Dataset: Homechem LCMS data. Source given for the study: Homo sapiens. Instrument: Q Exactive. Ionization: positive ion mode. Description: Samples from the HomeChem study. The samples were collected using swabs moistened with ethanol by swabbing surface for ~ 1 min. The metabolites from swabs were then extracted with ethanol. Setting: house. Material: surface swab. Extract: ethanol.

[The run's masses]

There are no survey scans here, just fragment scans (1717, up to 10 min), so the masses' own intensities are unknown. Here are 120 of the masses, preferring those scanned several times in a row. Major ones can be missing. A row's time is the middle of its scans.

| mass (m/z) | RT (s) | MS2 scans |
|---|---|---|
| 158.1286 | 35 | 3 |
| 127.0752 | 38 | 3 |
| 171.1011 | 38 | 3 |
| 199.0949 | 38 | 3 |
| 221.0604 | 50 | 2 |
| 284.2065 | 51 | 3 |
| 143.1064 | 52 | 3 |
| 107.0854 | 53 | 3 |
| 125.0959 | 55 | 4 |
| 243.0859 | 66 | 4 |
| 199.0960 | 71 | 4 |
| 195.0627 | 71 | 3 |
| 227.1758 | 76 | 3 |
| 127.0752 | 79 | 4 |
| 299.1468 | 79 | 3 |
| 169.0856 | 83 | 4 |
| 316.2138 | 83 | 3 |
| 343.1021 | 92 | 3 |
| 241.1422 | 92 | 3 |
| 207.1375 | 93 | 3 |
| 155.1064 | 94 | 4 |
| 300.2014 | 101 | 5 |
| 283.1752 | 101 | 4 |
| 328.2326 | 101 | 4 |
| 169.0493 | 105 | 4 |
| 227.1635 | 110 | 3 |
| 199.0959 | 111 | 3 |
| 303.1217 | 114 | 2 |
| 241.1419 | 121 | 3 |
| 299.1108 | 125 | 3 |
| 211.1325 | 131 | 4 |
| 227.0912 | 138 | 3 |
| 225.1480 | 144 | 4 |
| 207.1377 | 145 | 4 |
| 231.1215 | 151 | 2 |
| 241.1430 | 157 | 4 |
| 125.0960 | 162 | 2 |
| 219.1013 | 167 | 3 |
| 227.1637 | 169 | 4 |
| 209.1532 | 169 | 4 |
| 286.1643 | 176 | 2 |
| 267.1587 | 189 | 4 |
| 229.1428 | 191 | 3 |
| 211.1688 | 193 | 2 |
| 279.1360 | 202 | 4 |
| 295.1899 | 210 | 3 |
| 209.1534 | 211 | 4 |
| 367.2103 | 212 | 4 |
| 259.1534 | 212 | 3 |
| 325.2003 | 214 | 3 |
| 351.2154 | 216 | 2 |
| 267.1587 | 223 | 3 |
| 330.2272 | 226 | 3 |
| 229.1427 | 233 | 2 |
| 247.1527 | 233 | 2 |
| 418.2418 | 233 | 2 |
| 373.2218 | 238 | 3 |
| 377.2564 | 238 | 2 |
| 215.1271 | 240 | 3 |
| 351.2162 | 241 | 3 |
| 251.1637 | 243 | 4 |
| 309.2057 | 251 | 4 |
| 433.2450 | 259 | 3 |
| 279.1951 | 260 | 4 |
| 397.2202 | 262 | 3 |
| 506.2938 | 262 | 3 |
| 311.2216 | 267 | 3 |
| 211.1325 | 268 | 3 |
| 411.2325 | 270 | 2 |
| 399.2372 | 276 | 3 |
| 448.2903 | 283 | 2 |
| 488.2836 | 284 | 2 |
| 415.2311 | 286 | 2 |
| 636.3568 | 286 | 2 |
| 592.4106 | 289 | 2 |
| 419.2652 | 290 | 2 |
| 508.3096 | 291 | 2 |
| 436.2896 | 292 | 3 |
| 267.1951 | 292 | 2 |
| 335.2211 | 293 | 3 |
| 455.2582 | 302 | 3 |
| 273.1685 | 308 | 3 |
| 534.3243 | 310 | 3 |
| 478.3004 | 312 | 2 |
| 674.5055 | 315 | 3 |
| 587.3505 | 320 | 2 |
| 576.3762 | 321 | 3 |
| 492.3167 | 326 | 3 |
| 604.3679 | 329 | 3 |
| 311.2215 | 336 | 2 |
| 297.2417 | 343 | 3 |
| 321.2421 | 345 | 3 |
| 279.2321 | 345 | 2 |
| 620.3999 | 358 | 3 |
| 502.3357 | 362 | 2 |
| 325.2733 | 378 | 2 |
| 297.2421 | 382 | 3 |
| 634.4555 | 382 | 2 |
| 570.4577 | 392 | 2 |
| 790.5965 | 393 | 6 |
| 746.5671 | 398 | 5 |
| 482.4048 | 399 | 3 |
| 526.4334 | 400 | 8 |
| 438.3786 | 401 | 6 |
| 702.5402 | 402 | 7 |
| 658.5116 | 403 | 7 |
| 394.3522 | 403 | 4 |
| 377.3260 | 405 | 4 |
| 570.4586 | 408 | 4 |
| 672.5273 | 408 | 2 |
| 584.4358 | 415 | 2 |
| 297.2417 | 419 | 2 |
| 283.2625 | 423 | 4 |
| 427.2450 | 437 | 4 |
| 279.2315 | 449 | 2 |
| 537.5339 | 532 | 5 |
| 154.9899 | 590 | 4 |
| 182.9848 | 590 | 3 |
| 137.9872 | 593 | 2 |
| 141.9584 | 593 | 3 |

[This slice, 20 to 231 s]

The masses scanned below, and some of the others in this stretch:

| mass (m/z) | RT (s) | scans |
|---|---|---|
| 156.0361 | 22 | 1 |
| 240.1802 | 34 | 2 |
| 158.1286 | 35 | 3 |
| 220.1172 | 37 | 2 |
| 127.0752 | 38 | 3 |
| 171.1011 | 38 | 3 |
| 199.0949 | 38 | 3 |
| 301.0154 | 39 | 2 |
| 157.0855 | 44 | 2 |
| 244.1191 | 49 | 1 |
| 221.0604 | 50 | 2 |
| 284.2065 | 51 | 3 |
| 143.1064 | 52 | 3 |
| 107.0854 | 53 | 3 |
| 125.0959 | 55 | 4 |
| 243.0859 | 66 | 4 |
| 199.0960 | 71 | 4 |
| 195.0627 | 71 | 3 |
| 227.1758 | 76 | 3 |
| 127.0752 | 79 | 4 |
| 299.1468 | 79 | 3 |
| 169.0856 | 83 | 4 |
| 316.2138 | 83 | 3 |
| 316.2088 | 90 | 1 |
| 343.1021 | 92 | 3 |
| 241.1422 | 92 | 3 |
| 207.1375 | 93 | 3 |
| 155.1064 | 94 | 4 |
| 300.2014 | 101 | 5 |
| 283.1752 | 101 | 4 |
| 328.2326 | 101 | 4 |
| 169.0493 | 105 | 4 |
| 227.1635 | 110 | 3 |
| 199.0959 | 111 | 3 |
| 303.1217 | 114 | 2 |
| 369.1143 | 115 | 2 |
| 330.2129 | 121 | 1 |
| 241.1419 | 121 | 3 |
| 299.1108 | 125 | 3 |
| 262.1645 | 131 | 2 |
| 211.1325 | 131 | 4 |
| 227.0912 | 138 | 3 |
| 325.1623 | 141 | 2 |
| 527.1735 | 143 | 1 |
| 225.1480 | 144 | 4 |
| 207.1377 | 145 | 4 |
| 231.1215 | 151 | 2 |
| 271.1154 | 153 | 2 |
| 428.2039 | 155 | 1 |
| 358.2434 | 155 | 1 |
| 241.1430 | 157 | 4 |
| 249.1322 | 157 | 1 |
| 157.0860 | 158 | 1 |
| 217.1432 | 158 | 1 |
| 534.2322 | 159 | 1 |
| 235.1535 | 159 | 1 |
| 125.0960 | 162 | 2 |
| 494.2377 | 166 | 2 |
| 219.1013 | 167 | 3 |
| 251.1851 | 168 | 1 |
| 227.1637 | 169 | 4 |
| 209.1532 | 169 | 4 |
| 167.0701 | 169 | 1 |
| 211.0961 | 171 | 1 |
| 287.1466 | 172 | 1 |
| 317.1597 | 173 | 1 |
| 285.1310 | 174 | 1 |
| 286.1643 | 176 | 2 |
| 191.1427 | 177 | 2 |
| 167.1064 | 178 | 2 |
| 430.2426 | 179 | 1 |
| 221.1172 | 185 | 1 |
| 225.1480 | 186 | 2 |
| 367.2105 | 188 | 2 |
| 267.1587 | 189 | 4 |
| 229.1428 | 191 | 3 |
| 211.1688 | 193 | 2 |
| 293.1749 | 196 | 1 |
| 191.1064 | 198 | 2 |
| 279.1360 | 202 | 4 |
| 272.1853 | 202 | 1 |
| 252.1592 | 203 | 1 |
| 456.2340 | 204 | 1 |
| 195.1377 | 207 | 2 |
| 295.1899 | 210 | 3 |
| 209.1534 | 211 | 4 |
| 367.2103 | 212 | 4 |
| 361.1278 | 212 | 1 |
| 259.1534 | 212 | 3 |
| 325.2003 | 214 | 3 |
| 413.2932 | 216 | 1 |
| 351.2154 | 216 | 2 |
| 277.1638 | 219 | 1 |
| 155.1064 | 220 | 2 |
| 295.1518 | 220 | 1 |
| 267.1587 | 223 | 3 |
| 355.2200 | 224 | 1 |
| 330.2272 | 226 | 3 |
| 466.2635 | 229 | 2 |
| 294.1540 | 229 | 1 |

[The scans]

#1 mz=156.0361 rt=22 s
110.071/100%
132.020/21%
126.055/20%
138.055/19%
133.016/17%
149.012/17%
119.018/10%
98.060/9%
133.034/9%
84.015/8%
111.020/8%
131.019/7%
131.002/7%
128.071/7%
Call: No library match. No confident formula.

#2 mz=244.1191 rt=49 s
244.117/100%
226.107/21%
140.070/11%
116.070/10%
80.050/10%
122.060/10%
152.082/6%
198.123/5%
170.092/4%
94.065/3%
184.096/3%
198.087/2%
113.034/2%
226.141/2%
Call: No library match. No confident formula. Fragments with one fitting formula: 152.082 C7H10N3O+, 140.070 C7H10NO2+, 122.060 C7H8NO+, 116.070 C5H10NO2+, 94.065 C6H8N+, 80.050 C5H6N+.

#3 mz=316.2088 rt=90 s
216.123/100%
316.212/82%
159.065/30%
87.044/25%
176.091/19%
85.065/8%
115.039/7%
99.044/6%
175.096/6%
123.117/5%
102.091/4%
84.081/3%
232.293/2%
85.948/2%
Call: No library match. No confident formula. Fragments with one fitting formula: 115.039 C5H7O3+, 99.044 C5H7O2+, 87.044 C4H7O2+, 85.065 C5H9O+.

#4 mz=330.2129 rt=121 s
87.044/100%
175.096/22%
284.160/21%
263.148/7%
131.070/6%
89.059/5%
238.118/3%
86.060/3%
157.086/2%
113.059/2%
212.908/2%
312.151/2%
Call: Tentative composition C13H32NO8+. This ion alone may not settle the call. Confidence 0.73.
Peaks: m/z 263.148 C12H23O6+; m/z 175.096 C8H15O4+; m/z 131.070 C6H11O3+; m/z 89.059 C4H9O2+; m/z 87.044 C4H7O2+

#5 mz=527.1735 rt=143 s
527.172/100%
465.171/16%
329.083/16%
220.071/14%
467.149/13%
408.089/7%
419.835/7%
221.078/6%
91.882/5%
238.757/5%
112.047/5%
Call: Tentative composition C22H32NaO13+. Confidence 0.51.
Peaks: m/z 527.172 C22H32NaO13+ (precursor); m/z 465.171 C21H30NaO10+ (CH2O3 lost); m/z 408.089 C15H20O13+•; m/z 329.083 C12H18NaO9+; m/z 221.078 C10H14NaO4+; m/z 220.071 C10H13NaO4+•

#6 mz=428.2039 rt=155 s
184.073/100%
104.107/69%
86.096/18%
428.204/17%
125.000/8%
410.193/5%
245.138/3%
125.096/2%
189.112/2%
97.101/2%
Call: Probably LPC 9:1;O2, C17H34NO9P, as [M+H]+. Confidence 0.78.
Peaks: m/z 428.204 C17H35NO9P+ (precursor); m/z 410.193 C17H33NO8P+ (H2O lost); m/z 184.073 C5H15NO4P+; m/z 125.000 C2H6O4P+; m/z 104.107 C5H14NO+; m/z 86.096 C5H12N+

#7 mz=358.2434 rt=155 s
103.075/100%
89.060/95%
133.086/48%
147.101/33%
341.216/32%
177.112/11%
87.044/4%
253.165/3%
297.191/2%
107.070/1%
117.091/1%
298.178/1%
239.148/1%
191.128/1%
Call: Likely COCCOCCOCCOCCOCCOCCOCCO (C15H32O8, [M+NH4]+). Confidence 0.76. Class: Organooxygen compounds.
Structure candidates for C15H32O8 [M+NH4]+, most likely first: COCCOCCOCCOCCOCCOCCOCCO: 0.76; other: 0.24
Peaks: m/z 341.216 C15H33O8+ (NH3 lost); m/z 177.112 C8H17O4+; m/z 147.101 C7H15O3+; m/z 133.086 C6H13O3+; m/z 103.075 C5H11O2+; m/z 89.060 C4H9O2+

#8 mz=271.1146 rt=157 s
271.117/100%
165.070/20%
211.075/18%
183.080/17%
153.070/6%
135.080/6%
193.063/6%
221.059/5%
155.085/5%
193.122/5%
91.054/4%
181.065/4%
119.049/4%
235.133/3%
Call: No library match. No confident formula. Fragments with one fitting formula: 155.085 C12H11+, 91.054 C7H7+. Possible markers: 91.054 (benzyl or tropylium).

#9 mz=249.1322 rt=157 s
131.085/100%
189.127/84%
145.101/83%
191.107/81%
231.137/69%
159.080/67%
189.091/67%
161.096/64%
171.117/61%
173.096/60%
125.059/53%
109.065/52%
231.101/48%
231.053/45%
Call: Tentative composition C11H21O6+. This scan alone may not settle the call.

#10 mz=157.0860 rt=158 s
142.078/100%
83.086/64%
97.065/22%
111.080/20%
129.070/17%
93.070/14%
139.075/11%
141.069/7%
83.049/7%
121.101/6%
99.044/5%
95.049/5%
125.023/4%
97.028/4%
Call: C8H13O3+; most likely C8H12O3 as [M+H]+. No structure assigned. Confidence 0.87.
Peaks: m/z 139.075 C8H11O2+ (H2O lost); m/z 111.080 C7H11O+ (CH2O2 lost); m/z 99.044 C5H7O2+ (C3H6O lost); m/z 97.065 C6H9O+ (C2H4O2 lost); m/z 95.049 C6H7O+ (C2H6O2 lost); m/z 93.070 C7H9+ (CH2O2 + H2O lost); m/z 83.086 C6H11+ (C2H2O3 lost); m/z 83.049 C5H7O+ (C3H6O2 lost)

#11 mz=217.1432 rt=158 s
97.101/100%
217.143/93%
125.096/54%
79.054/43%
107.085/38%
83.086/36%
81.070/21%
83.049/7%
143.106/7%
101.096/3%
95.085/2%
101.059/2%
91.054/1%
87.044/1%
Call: Tentatively the lipid MG 8:0;O (C11H22O5, [M+H-H2O]+). Confidence 0.70.
Peaks: m/z 217.143 C11H21O4+ (precursor); m/z 143.106 C8H15O2+ (C3H6O2 lost); m/z 107.085 C8H11+; m/z 97.101 C7H13+; m/z 83.086 C6H11+; m/z 83.049 C5H7O+; m/z 81.070 C6H9+; m/z 79.054 C6H7+

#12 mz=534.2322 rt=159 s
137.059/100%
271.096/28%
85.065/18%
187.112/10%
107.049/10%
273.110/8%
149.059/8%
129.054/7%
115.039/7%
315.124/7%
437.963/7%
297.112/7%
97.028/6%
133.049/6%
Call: [M+NH4]+ of C27H32O10; a weak lead is COc1cc(C(O)C(CO)Oc2ccc(C(O)C(CO)c3ccc(O)c(OC)c3)cc2OC)ccc1O or something close to it. Confidence 0.52. Class: Dibenzylbutane lignans. This scan alone may not settle the call.
Structure candidates for C27H32O10 [M+NH4]+, most likely first: COc1cc(C(O)C(CO)Oc2ccc(C(O)C(CO)c3ccc(O)c(OC)c3)cc2OC)ccc1O: 0.40; COc1cc(C(O)C(CO)Oc2ccc(C(O)C(CO)Oc3ccccc3OC)cc2OC)ccc1O: 0.05; other: 0.55
Peaks: m/z 297.112 C18H17O4+; m/z 271.096 C16H15O4+; m/z 187.112 C13H15O+; m/z 149.059 C9H9O2+; m/z 137.059 C8H9O2+; m/z 133.049 C5H9O4+; m/z 129.054 C6H9O3+; m/z 115.039 C5H7O3+; m/z 107.049 C7H7O+; m/z 97.028 C5H5O2+; m/z 85.065 C5H9O+

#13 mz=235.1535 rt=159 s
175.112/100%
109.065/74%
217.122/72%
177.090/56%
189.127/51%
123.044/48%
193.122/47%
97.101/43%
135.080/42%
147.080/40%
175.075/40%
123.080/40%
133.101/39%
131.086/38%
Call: Elutes with scan 11, and the two masses fit one molecule, C11H22O5, as [M+H-H2O]+ there and [M+H]+ here. So this ion is probably C11H23O5+.
Peaks: m/z 147.080 C10H11O+; m/z 133.101 C10H13+; m/z 131.086 C10H11+; m/z 123.080 C8H11O+; m/z 123.044 C7H7O2+; m/z 109.065 C7H9O+; m/z 97.101 C7H13+

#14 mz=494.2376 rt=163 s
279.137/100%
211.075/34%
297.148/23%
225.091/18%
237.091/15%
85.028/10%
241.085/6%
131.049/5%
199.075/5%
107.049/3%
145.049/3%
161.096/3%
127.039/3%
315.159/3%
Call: C25H36NO9+; most likely C25H32O9 as [M+NH4]+. No structure assigned. Much of the strong signal is not assigned to this ion.

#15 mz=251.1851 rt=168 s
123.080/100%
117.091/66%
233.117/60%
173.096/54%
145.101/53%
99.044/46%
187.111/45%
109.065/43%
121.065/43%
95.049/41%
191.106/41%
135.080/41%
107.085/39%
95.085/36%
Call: C12H27O5+; most likely C12H26O5 as [M+H]+. No structure assigned. Confidence 0.92. Class: Organooxygen compounds. This scan alone may not settle the call.
Structure candidates for C12H26O5 [M+H]+, most likely first: 2,2'-(Oxydimethanediyl)bis(2-ethylpropane-1,3-diol), CCC(CO)(CO)COCC(CC)(CO)CO: 0.06; CCC(CO)(COCC(C)O)COCC(C)O (in silico): 0.05; other: 0.89
Peaks: m/z 123.080 C8H11O+; m/z 121.065 C8H9O+; m/z 117.091 C6H13O2+; m/z 109.065 C7H9O+; m/z 107.085 C8H11+; m/z 99.044 C5H7O2+; m/z 95.085 C7H11+; m/z 95.049 C6H7O+

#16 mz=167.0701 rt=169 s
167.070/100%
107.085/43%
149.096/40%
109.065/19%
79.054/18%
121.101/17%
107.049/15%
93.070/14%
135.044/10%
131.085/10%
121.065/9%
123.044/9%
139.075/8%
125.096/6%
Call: C9H11O3+; most likely C9H10O3 as [M+H]+. No structure assigned. Confidence 0.84.
Peaks: m/z 167.070 C9H11O3+ (precursor); m/z 139.075 C8H11O2+ (CO lost); m/z 135.044 C8H7O2+ (CH4O lost); m/z 123.044 C7H7O2+ (C2H4O lost); m/z 121.065 C8H9O+ (CH2O2 lost); m/z 109.065 C7H9O+ (C2H2O2 lost); m/z 107.049 C7H7O+ (C2H4O2 lost); m/z 93.070 C7H9+ (C2H2O3 lost); m/z 79.054 C6H7+ (C3H4O3 lost)

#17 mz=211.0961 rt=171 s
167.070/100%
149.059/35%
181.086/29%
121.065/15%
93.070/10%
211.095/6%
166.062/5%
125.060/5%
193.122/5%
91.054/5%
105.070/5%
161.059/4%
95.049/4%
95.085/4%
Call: The ion is C11H15O4+. This scan alone may not settle the call. Confidence 0.98.
Peaks: m/z 211.095 C11H15O4+ (precursor); m/z 181.086 C10H13O3+ (CH2O lost); m/z 167.070 C9H11O3+ (C2H4O lost); m/z 161.059 C10H9O2+; m/z 149.059 C9H9O2+ (C2H6O2 lost); m/z 125.060 C7H9O2+ (C4H6O2 lost); m/z 121.065 C8H9O+ (C3H6O3 lost); m/z 105.070 C8H9+; m/z 93.070 C7H9+; m/z 91.054 C7H7+

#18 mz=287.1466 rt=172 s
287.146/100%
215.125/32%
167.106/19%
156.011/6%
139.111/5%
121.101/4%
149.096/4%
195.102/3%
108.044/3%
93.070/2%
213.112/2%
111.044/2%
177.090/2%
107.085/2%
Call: Tentative composition C12H24NaO6+. Confidence 0.59.
Structure candidates for C12H24O6 [M+Na]+, most likely first: 3-[2-[2-(2-propoxyethoxy)ethoxy]ethoxy]propanoic acid, CCCOCCOCCOCCOCCC(=O)O: 0.28; other: 0.72
Peaks: m/z 287.146 C12H24NaO6+ (precursor); m/z 215.125 C9H20NaO4+ (C3H4O2 lost); m/z 213.112 C11H17O4+; m/z 195.102 C11H15O3+; m/z 177.090 C11H13O2+; m/z 167.106 C10H15O2+; m/z 149.096 C10H13O+; m/z 139.111 C9H15O+; m/z 121.101 C9H13+; m/z 111.044 C6H7O2+; m/z 107.085 C8H11+; m/z 93.070 C7H9+

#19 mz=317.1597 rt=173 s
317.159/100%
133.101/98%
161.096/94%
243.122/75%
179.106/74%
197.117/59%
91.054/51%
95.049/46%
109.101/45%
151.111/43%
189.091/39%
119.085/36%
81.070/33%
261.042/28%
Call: Tentative composition C15H25O7+. Confidence 0.63.
Peaks: m/z 317.159 C15H25O7+ (precursor); m/z 243.122 C12H19O5+ (C3H6O2 lost); m/z 197.117 C11H17O3+; m/z 189.091 C12H13O2+; m/z 179.106 C11H15O2+; m/z 161.096 C11H13O+; m/z 151.111 C10H15O+; m/z 133.101 C10H13+; m/z 119.085 C9H11+; m/z 109.101 C8H13+; m/z 95.049 C6H7O+; m/z 91.054 C7H7+; m/z 81.070 C6H9+

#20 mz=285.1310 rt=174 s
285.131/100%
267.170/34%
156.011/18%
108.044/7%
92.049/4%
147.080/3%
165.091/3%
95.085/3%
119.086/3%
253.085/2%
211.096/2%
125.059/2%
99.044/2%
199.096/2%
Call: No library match. No confident formula. Fragments with one fitting formula: 125.059 C7H9O2+, 119.086 C9H11+, 108.044 C6H6NO+, 99.044 C5H7O2+, 95.085 C7H11+, 92.049 C6H6N+.

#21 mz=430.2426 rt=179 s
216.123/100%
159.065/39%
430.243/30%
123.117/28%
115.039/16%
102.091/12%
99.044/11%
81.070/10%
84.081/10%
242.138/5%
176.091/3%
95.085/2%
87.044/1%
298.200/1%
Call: The ion is C21H36NO8+. Confidence 0.99. Class: Carboxylic acids and derivatives.
Peaks: m/z 430.243 C21H36NO8+ (precursor); m/z 242.138 C12H20NO4+; m/z 216.123 C10H18NO4+; m/z 159.065 C7H11O4+; m/z 123.117 C9H15+; m/z 115.039 C5H7O3+; m/z 102.091 C5H12NO+; m/z 99.044 C5H7O2+; m/z 84.081 C5H10N+; m/z 81.070 C6H9+

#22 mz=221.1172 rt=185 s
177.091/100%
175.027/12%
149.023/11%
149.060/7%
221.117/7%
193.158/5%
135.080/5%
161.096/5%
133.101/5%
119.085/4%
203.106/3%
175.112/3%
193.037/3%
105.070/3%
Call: The ion is C13H17O3+. Confidence 1.00.
Peaks: m/z 221.117 C13H17O3+ (precursor); m/z 177.091 C11H13O2+ (C2H4O lost); m/z 161.096 C11H13O+ (C2H4O2 lost); m/z 149.060 C9H9O2+ (C4H8O lost); m/z 149.023 C8H5O3+ (C5H12 lost); m/z 133.101 C10H13+ (C3H4O3 lost); m/z 119.085 C9H11+

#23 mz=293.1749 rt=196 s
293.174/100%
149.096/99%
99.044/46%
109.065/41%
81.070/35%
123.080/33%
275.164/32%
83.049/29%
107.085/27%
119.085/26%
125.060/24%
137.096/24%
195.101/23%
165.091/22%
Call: The ion is C17H25O4+. Confidence 0.98.
Peaks: m/z 293.174 C17H25O4+ (precursor); m/z 275.164 C17H23O3+ (H2O lost); m/z 195.101 C11H15O3+ (C6H10O lost); m/z 165.091 C10H13O2+; m/z 149.096 C10H13O+; m/z 137.096 C9H13O+; m/z 125.060 C7H9O2+; m/z 123.080 C8H11O+; m/z 119.085 C9H11+; m/z 109.065 C7H9O+; m/z 107.085 C8H11+; m/z 99.044 C5H7O2+; m/z 83.049 C5H7O+; m/z 81.070 C6H9+

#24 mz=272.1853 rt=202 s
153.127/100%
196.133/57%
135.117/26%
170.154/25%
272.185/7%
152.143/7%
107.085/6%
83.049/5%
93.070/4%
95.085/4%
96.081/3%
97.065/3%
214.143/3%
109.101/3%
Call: The ion is C14H26NO4+. Confidence 0.99.
Peaks: m/z 272.185 C14H26NO4+ (precursor); m/z 196.133 C11H18NO2+ (C3H8O2 lost); m/z 170.154 C10H20NO+; m/z 153.127 C10H17O+; m/z 152.143 C10H18N+; m/z 135.117 C10H15+; m/z 107.085 C8H11+; m/z 93.070 C7H9+; m/z 83.049 C5H7O+

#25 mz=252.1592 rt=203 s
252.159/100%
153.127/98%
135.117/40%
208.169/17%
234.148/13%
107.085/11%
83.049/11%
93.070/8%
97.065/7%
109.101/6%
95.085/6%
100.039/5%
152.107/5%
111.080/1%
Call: C14H22NO3+; most likely C14H21NO3 as [M+H]+. No structure assigned. Confidence 0.85.
Peaks: m/z 252.159 C14H22NO3+ (precursor); m/z 234.148 C14H20NO2+ (H2O lost); m/z 208.169 C13H22NO+ (CO2 lost); m/z 153.127 C10H17O+ (C4H5NO2 lost); m/z 152.107 C9H14NO+; m/z 135.117 C10H15+; m/z 109.101 C8H13+; m/z 107.085 C8H11+; m/z 100.039 C4H6NO2+; m/z 97.065 C6H9O+; m/z 95.085 C7H11+; m/z 93.070 C7H9+; m/z 83.049 C5H7O+

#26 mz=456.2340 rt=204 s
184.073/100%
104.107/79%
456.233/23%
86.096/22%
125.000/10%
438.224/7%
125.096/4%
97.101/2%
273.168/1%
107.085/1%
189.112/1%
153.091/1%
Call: C19H39NO9P+; most likely C19H38NO9P as [M+H]+. No structure assigned. Confidence 0.91. Class: Glycerophospholipids.
Structure candidates for C19H38NO9P [M+H]+, most likely first: CCOC(=O)CCCCCCCC(=O)OCC(O)COP(=O)([O-])OCC[N+](C)(C)C (in silico): 0.13; other: 0.87
Peaks: m/z 456.233 C19H39NO9P+ (precursor); m/z 438.224 C19H37NO8P+ (H2O lost); m/z 184.073 C5H15NO4P+; m/z 125.000 C2H6O4P+; m/z 104.107 C5H14NO+; m/z 86.096 C5H12N+

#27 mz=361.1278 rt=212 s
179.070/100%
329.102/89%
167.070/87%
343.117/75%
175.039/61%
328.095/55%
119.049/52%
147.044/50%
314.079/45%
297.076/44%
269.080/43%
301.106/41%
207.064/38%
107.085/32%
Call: The ion is C19H21O7+. Confidence 1.00.
Peaks: m/z 343.117 C19H19O6+ (H2O lost); m/z 329.102 C18H17O6+ (CH4O lost); m/z 328.095 C18H16O6+•; m/z 314.079 C17H14O6+•; m/z 301.106 C17H17O5+ (C2H4O2 lost); m/z 297.076 C17H13O5+; m/z 269.080 C16H13O4+ (C3H8O3 lost); m/z 207.064 C11H11O4+; m/z 179.070 C10H11O3+; m/z 175.039 C10H7O3+; m/z 167.070 C9H11O3+; m/z 147.044 C9H7O2+; m/z 119.049 C8H7O+; m/z 107.085 C8H11+

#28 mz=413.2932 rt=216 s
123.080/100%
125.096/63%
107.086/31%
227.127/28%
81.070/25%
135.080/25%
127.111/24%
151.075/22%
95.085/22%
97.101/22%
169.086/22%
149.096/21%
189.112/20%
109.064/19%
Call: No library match. No confident formula. Fragments with one fitting formula: 151.075 C9H11O2+, 149.096 C10H13O+, 127.111 C8H15O+, 123.080 C8H11O+, 109.064 C7H9O+, 107.086 C8H11+, 97.101 C7H13+, 95.085 C7H11+, 81.070 C6H9+.

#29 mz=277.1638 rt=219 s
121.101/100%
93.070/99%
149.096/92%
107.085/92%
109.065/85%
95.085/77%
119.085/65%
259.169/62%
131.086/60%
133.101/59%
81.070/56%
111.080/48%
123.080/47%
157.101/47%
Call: The ion is C13H25O6+. This ion alone may not settle the call. Confidence 0.90.
Peaks: m/z 157.101 C12H13+; m/z 149.096 C10H13O+; m/z 133.101 C10H13+; m/z 131.086 C10H11+; m/z 123.080 C8H11O+; m/z 121.101 C9H13+; m/z 119.085 C9H11+; m/z 111.080 C7H11O+; m/z 109.065 C7H9O+; m/z 107.085 C8H11+; m/z 95.085 C7H11+; m/z 93.070 C7H9+; m/z 81.070 C6H9+

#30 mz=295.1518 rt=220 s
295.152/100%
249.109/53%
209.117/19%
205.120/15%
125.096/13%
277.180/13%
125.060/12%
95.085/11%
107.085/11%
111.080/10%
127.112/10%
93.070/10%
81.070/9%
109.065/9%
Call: The ion is C14H24NaO5+. This ion alone may not settle the call. Confidence 0.90.
Peaks: m/z 295.152 C14H24NaO5+ (precursor); m/z 249.109 C12H18NaO4+ (C2H6O lost); m/z 209.117 C12H17O3+; m/z 205.120 C11H18NaO2+ (C3H6O3 lost); m/z 127.112 C8H15O+; m/z 125.060 C7H9O2+; m/z 111.080 C7H11O+; m/z 109.065 C7H9O+; m/z 107.085 C8H11+; m/z 95.085 C7H11+; m/z 93.070 C7H9+; m/z 81.070 C6H9+

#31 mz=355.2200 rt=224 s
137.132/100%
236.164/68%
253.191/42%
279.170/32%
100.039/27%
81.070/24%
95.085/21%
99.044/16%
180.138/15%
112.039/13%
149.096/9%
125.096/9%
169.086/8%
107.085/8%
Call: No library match. No confident formula. Fragments with one fitting formula: 149.096 C10H13O+, 137.132 C10H17+, 112.039 C5H6NO2+, 107.085 C8H11+, 100.039 C4H6NO2+, 99.044 C5H7O2+, 95.085 C7H11+, 81.070 C6H9+.

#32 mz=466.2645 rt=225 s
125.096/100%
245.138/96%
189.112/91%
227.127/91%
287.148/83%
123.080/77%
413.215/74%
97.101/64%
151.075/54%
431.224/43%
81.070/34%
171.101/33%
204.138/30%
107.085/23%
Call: The ion is C21H40NO10+. Confidence 1.00.
Peaks: m/z 413.215 C21H33O8+ (2 H2O + NH3 lost); m/z 287.148 C14H23O6+; m/z 245.138 C12H21O5+; m/z 227.127 C12H19O4+; m/z 204.138 C13H18NO+; m/z 189.112 C9H17O4+; m/z 171.101 C9H15O3+; m/z 151.075 C9H11O2+; m/z 123.080 C8H11O+; m/z 107.085 C8H11+; m/z 97.101 C7H13+; m/z 81.070 C6H9+

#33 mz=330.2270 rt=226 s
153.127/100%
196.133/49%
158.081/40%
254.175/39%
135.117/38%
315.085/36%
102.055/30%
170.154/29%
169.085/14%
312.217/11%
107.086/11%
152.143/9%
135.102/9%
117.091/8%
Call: C17H32NO5+; most likely C17H31NO5 as [M+H]+. No structure assigned. Confidence 0.81.
Peaks: m/z 312.217 C17H30NO4+ (H2O lost); m/z 254.175 C14H24NO3+ (C3H8O2 lost); m/z 196.133 C11H18NO2+; m/z 170.154 C10H20NO+; m/z 169.085 C9H13O3+; m/z 158.081 C7H12NO3+; m/z 153.127 C10H17O+; m/z 152.143 C10H18N+; m/z 135.117 C10H15+; m/z 135.102 C6H15O3+; m/z 117.091 C6H13O2+; m/z 107.086 C8H11+; m/z 102.055 C4H8NO2+

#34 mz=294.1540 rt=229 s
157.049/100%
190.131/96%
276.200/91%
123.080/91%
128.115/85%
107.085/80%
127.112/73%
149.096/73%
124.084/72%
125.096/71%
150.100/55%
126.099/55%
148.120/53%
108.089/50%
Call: Tentative composition C12H24NO7+. This ion alone may not settle the call.

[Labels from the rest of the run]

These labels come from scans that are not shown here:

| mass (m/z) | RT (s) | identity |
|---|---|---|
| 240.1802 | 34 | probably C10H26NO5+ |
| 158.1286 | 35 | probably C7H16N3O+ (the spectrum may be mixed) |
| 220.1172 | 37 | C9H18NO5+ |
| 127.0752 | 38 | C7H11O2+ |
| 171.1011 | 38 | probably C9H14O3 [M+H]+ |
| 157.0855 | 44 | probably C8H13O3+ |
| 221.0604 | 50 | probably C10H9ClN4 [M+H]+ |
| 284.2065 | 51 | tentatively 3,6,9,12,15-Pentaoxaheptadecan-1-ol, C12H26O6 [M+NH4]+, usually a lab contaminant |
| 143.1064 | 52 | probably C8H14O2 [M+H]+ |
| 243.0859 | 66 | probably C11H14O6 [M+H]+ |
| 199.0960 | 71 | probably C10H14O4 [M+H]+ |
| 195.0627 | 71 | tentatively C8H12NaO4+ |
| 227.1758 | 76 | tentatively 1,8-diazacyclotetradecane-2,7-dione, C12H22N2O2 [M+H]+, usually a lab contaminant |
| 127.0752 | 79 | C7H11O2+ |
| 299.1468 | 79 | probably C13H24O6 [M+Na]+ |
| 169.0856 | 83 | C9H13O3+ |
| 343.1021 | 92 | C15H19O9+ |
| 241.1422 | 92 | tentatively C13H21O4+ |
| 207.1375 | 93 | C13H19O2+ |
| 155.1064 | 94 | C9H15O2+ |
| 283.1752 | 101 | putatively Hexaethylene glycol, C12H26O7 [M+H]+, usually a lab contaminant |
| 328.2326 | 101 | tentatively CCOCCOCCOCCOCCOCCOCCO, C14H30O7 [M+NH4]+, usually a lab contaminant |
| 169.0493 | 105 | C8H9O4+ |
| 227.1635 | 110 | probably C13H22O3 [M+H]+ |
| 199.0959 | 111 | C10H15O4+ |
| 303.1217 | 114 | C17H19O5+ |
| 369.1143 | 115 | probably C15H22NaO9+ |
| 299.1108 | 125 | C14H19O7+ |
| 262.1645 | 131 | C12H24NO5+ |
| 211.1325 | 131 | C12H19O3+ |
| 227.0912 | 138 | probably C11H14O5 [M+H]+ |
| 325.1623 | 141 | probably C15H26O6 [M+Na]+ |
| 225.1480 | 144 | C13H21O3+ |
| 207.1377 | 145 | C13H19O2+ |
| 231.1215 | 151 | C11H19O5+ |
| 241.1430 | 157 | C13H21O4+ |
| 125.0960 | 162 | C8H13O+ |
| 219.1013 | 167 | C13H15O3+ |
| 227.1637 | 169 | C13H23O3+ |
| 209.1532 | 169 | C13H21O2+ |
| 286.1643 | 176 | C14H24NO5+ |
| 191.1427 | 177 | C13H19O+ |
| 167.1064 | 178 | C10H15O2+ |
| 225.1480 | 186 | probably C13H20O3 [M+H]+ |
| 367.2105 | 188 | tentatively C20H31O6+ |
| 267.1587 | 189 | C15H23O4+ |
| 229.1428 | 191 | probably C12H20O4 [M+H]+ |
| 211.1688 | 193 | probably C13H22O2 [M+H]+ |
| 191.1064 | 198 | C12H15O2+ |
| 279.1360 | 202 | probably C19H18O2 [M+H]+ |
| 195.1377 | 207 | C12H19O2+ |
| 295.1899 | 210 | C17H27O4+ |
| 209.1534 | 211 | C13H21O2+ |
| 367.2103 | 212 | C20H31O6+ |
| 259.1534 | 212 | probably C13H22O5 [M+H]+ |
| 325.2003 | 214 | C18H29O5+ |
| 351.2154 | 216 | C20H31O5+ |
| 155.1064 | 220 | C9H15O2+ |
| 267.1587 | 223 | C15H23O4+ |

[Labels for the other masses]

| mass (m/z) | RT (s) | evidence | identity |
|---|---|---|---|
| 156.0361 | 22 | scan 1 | not assigned |
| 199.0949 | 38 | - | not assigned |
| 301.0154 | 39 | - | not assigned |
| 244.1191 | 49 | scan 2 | not assigned |
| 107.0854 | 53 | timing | probably [M+H-2H2O]+ of the molecule that gives 143.1064 (C8H14O2) |
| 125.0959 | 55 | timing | probably [M+H-H2O]+ of the molecule that gives 143.1064 (C8H14O2) |
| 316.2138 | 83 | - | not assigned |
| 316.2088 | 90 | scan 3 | not assigned |
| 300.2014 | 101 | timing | probably [M+NH4]+ of the molecule that gives 283.1752 (putatively Hexaethylene glycol), usually a lab contaminant |
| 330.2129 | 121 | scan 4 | tentatively C13H32NO8+ |
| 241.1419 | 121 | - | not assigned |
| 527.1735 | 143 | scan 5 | tentatively C22H32NaO13+ |
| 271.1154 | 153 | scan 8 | not assigned |
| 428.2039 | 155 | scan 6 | likely LPC 9:1;O2, C17H34NO9P [M+H]+ |
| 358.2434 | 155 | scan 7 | likely COCCOCCOCCOCCOCCOCCOCCO, C15H32O8 [M+NH4]+, usually a lab contaminant |
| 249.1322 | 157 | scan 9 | tentatively C11H21O6+ |
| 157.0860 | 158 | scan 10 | probably C8H12O3 [M+H]+ |
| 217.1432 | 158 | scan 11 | tentatively MG 8:0;O, C11H22O5 [M+H-H2O]+ |
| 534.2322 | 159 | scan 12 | tentatively COc1cc(C(O)C(CO)Oc2ccc(C(O)C(CO)c3ccc(O)c(OC)c3)cc2OC)ccc1O or an isomer, C27H32O10 [M+NH4]+ |
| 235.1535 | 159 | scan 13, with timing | probably [M+H]+ of the molecule that gives 217.1432 (tentatively MG 8:0;O) |
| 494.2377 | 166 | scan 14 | probably C25H32O9 [M+NH4]+ (the spectrum may be mixed) |
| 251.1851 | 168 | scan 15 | probably C12H26O5 [M+H]+ |
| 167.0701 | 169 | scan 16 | probably C9H10O3 [M+H]+ |
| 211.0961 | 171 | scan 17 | probably C11H15O4+ |
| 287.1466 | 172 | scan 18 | tentatively C12H24NaO6+ |
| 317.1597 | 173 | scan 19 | tentatively C15H25O7+ |
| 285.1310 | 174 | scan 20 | not assigned |
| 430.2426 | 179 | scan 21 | C21H36NO8+ |
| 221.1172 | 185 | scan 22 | C13H17O3+ |
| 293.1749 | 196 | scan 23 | C17H25O4+ |
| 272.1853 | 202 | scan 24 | C14H26NO4+ |
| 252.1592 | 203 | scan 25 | probably C14H21NO3 [M+H]+ |
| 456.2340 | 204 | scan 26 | probably C19H38NO9P [M+H]+ |
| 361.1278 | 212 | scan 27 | C19H21O7+ |
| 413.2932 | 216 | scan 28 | not assigned |
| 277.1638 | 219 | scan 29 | probably C13H25O6+ |
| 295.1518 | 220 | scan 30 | probably C14H24NaO5+ |
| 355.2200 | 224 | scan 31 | not assigned |
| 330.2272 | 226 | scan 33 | probably C17H31NO5 [M+H]+ |
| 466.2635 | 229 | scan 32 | C21H40NO10+ |
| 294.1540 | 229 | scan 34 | tentatively C12H24NO7+ |

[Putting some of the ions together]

- At 52 s, 3 masses probably come from one molecule, C8H14O2: 143.1064 [M+H]+, 125.0959 [M+H-H2O]+ and 107.0854 [M+H-2H2O]+.
- At 101 s, 2 masses probably come from one molecule, putatively Hexaethylene glycol (C12H26O7), usually a lab contaminant: 283.1752 [M+H]+ and 300.2014 [M+NH4]+.
- At 158 s, 2 masses probably come from one molecule, tentatively MG 8:0;O (C11H22O5): 217.1432 [M+H-H2O]+ and 235.1535 [M+H]+.